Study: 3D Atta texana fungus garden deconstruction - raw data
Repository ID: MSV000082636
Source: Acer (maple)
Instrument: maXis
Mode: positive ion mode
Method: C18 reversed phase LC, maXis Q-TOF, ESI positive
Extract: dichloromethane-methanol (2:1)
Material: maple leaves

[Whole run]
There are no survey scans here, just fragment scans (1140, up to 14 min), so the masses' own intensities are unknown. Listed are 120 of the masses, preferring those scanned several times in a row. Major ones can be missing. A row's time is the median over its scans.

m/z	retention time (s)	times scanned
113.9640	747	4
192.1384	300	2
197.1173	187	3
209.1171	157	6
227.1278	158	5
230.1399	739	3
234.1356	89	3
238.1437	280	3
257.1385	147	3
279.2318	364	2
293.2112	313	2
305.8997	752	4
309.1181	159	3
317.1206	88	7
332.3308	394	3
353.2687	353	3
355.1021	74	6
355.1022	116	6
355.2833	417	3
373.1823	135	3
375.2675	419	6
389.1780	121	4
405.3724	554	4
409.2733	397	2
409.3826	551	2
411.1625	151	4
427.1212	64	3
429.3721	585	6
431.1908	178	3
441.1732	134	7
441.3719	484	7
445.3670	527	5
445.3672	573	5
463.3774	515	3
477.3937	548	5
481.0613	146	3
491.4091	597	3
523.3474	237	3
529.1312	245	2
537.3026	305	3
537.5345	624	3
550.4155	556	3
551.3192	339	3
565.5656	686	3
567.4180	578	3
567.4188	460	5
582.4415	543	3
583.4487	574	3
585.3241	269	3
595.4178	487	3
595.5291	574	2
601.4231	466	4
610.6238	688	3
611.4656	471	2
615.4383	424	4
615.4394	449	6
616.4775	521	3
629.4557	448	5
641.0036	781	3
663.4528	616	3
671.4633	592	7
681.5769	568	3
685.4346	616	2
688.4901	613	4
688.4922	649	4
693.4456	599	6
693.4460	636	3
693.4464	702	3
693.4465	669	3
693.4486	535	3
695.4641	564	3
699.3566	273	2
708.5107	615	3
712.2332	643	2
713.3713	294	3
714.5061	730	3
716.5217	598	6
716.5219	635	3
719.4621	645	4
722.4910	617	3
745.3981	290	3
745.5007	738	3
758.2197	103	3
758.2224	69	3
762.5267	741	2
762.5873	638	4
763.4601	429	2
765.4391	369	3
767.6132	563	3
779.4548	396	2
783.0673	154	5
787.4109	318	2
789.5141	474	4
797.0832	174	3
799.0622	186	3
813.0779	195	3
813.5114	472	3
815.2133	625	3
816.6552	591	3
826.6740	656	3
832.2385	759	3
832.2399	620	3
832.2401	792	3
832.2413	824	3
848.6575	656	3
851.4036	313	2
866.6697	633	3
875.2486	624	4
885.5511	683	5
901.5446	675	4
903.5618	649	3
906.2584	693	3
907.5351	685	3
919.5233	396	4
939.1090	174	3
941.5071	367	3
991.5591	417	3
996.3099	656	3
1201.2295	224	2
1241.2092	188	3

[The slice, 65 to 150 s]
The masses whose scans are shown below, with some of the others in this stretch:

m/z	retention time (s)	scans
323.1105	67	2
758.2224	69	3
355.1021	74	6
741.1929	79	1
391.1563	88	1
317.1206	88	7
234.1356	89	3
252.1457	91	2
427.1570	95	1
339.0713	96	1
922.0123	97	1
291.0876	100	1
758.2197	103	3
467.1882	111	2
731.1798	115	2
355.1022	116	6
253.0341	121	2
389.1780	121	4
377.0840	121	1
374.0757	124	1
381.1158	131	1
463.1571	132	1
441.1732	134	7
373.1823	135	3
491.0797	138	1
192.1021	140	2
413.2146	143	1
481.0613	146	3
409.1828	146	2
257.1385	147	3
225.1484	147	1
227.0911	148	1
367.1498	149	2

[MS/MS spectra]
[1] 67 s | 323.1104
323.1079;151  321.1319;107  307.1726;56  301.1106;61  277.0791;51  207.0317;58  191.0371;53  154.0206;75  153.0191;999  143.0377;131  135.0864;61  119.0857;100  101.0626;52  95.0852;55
Fragments with one fitting formula: 119.0857 C9H11+, 95.0852 C7H11+.

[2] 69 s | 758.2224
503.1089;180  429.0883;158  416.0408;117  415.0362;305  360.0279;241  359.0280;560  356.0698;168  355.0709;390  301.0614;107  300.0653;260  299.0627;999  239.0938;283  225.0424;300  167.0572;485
Likely siloxane background ion. Confidence 0.95.

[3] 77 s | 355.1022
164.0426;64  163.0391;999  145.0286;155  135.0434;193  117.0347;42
Level 2: Chlorogenic Acid | C16H18O9 | [M+H]+ | c1(O)ccc(C=CC(=O)OC2CC(O)(C(=O)O)CC(O)C2O)cc1O The isomer Cryptochlorogenic acid (O=C(C=Cc1ccc(O)c(O)c1)OC1C(O)CC(O)(C(=O)O)CC1O) fits about as well.

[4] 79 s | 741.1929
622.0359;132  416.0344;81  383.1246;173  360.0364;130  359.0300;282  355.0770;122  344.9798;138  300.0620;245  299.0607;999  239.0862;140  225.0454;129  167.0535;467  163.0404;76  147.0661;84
Likely siloxane background ion. A better scan would help confirm this. Confidence 0.91.

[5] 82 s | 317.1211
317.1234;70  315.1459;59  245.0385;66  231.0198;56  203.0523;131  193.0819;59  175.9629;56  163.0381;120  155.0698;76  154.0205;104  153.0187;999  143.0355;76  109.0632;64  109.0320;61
Ion formula probably C12H22NaO8+. This spectrum alone may not be enough to confirm it. Confidence 0.69.

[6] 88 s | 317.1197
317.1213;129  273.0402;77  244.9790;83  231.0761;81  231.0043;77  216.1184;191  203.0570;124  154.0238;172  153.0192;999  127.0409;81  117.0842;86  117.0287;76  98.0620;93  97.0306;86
Ion formula probably C12H22NaO8+. This spectrum alone may not be enough to confirm it. Confidence 0.73.

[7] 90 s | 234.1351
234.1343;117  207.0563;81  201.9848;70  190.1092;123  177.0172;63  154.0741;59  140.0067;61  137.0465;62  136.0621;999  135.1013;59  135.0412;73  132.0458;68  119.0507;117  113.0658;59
Fragments with one fitting formula: 135.1013 C6H15O3+.

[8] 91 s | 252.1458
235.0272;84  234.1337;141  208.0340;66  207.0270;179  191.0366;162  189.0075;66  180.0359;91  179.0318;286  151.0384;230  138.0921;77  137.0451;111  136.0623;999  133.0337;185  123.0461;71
No confident match or formula.

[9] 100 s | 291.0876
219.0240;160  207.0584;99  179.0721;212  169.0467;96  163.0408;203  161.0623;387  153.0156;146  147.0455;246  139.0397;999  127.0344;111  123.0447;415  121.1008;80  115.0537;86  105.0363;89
Fragments with one fitting formula: 139.0397 C7H7O3+, 123.0447 C7H7O2+, 121.1008 C9H13+, 115.0537 C9H7+.

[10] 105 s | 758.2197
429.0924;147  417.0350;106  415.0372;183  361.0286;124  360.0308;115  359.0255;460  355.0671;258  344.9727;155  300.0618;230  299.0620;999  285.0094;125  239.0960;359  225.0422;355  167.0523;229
Likely siloxane background ion. Confidence 0.95.

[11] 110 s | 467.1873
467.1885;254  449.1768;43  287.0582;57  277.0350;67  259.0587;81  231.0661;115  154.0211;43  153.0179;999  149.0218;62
Ion formula probably C21H32NaO10+. Confidence 0.66.

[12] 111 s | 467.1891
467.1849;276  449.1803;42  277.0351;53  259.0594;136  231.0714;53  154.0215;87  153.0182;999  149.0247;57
Ion formula probably C21H32NaO10+. Confidence 0.66.

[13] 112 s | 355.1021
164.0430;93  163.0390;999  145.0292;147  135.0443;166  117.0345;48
[M+H]+, C16H18O9, O=C(C=Cc1ccc(O)c(O)c1)OC1CC(O)(C(=O)O)CC(O)C1O, Chlorogenic Acid [level 2] The isomer Cryptochlorogenic acid (O=C(C=Cc1ccc(O)c(O)c1)OC1C(O)CC(O)(C(=O)O)CC1O) fits about as well.

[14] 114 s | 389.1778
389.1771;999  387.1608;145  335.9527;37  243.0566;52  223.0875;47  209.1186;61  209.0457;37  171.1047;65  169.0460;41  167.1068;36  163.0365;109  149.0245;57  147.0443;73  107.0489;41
No annotation.

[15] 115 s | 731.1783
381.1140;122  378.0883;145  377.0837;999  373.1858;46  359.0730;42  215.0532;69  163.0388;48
Comes out with scan 13, and together they fit one molecule, C16H18O9, as [M+H]+ there and [2M+Na]+ here. So this ion is probably C32H36NaO18+.

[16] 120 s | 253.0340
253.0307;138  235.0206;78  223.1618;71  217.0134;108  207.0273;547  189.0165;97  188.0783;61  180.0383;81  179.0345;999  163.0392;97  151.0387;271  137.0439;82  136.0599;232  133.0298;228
Losses from the precursor: 2 H2O to 217.0134, C2H2O3 to 179.0345.

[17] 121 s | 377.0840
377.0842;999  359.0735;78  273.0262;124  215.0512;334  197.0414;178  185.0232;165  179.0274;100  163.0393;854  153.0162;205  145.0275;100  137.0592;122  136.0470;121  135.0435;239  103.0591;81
[M+Na]+ of C16H18O9; a weak lead is Chlorogenic Acid, O=C(C=Cc1ccc(O)c(O)c1)OC1CC(O)(C(=O)O)CC(O)C1O or something close to it. Confidence 0.56.
Chance of each structure for C16H18O9 [M+Na]+:
Chlorogenic Acid, O=C(C=Cc1ccc(O)c(O)c1)OC1CC(O)(C(=O)O)CC(O)C1O 11%
O=C(C=Cc1ccc(O)c(O)c1)OC1CC(O)C(O)C(C(=O)O)C1O 5%
O=C(C=Cc1ccc(O)c(O)c1)OC1CC(O)CC(O)(C(=O)O)C1O 5%
O=C(C=Cc1ccc(O)c(O)c1)OC1CC(O)C(C(=O)O)C(O)C1O 5%
O=C(C=Cc1ccc(O)c(O)c1)OC1CC(O)C(O)CC1(O)C(=O)O 4%
something else 70%

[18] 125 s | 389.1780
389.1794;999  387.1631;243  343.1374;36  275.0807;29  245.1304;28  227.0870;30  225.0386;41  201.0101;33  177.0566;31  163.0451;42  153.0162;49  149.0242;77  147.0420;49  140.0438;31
Losses from the precursor: C2H6O to 343.1374.

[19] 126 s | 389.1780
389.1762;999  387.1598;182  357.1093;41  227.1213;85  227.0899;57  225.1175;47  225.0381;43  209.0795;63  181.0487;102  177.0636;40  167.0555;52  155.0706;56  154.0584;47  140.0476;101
Fragments with one fitting formula: 155.0706 C8H11O3+.

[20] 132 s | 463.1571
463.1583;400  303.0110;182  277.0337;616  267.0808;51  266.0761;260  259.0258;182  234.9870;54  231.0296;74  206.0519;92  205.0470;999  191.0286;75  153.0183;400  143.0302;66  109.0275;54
Ion formula probably C21H28NaO10+. Confidence 0.61.

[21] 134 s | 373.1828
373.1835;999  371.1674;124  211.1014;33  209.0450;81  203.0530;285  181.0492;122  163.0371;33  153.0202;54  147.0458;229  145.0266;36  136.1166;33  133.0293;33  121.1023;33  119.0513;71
Ion formula probably C16H30NaO8+.

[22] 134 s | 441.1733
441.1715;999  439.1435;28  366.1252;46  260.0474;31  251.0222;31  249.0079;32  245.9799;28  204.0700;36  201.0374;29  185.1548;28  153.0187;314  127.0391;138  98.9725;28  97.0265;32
Fragments with one fitting formula: 127.0391 C6H7O3+.

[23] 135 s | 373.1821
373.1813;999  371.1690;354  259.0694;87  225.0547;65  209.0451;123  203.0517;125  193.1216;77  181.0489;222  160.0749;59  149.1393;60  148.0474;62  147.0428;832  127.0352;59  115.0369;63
Fragments with one fitting formula: 149.1393 C5H17N4O+.

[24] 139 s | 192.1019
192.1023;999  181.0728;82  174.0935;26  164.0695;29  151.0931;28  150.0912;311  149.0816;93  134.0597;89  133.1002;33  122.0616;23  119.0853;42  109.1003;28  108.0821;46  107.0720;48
Composition C11H14NO2+; not identified further. A better scan would help confirm this. Confidence 0.97.

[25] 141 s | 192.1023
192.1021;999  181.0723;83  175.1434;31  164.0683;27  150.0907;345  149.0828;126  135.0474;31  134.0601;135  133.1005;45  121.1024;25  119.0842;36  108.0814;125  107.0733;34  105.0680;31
Composition C11H14NO2+; not identified further. A better scan would help confirm this. Confidence 0.96.

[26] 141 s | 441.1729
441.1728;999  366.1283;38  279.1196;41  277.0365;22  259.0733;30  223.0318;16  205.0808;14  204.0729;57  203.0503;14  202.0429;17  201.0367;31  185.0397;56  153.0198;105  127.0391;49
Losses from the precursor: C6H10O5 to 279.1196. Fragments with one fitting formula: 127.0391 C6H7O3+.

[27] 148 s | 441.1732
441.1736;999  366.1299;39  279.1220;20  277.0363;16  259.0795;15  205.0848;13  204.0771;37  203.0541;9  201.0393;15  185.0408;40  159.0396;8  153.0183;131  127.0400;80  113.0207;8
Losses from the precursor: C6H10O5 to 279.1220. Fragments with one fitting formula: 127.0400 C6H7O3+.

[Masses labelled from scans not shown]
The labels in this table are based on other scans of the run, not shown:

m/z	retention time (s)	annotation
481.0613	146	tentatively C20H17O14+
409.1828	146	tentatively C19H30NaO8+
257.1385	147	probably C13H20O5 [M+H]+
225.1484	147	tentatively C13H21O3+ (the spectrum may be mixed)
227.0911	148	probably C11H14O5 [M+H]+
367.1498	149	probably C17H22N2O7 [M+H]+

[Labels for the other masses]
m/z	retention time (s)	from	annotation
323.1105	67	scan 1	unassigned
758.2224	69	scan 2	probably a siloxane background ion
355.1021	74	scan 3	putatively Chlorogenic Acid or an isomer, C16H18O9 [M+H]+
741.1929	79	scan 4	probably a siloxane background ion
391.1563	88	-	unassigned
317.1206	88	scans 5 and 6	tentatively C12H22NaO8+
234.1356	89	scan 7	unassigned
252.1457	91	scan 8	unassigned
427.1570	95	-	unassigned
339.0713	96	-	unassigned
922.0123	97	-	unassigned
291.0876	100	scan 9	unassigned
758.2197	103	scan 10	probably a siloxane background ion
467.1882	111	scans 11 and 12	tentatively C21H32NaO10+
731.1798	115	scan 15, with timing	probably [2M+Na]+ of the molecule that gives 355.1022 (putatively Chlorogenic Acid or an isomer)
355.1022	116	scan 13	putatively Chlorogenic Acid or an isomer, C16H18O9 [M+H]+
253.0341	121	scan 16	unassigned
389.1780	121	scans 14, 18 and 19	unassigned
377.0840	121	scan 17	tentatively Chlorogenic Acid or an isomer, C16H18O9 [M+Na]+
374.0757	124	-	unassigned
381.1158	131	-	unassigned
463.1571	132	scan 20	tentatively C21H28NaO10+
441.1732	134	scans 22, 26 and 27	unassigned
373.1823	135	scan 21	tentatively C16H30NaO8+
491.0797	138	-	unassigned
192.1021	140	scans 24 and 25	probably C11H14NO2+
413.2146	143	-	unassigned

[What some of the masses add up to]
- At 116 s, 2 masses probably come from one molecule, putatively Chlorogenic Acid or an isomer (C16H18O9): 355.1022 [M+H]+ and 731.1798 [2M+Na]+.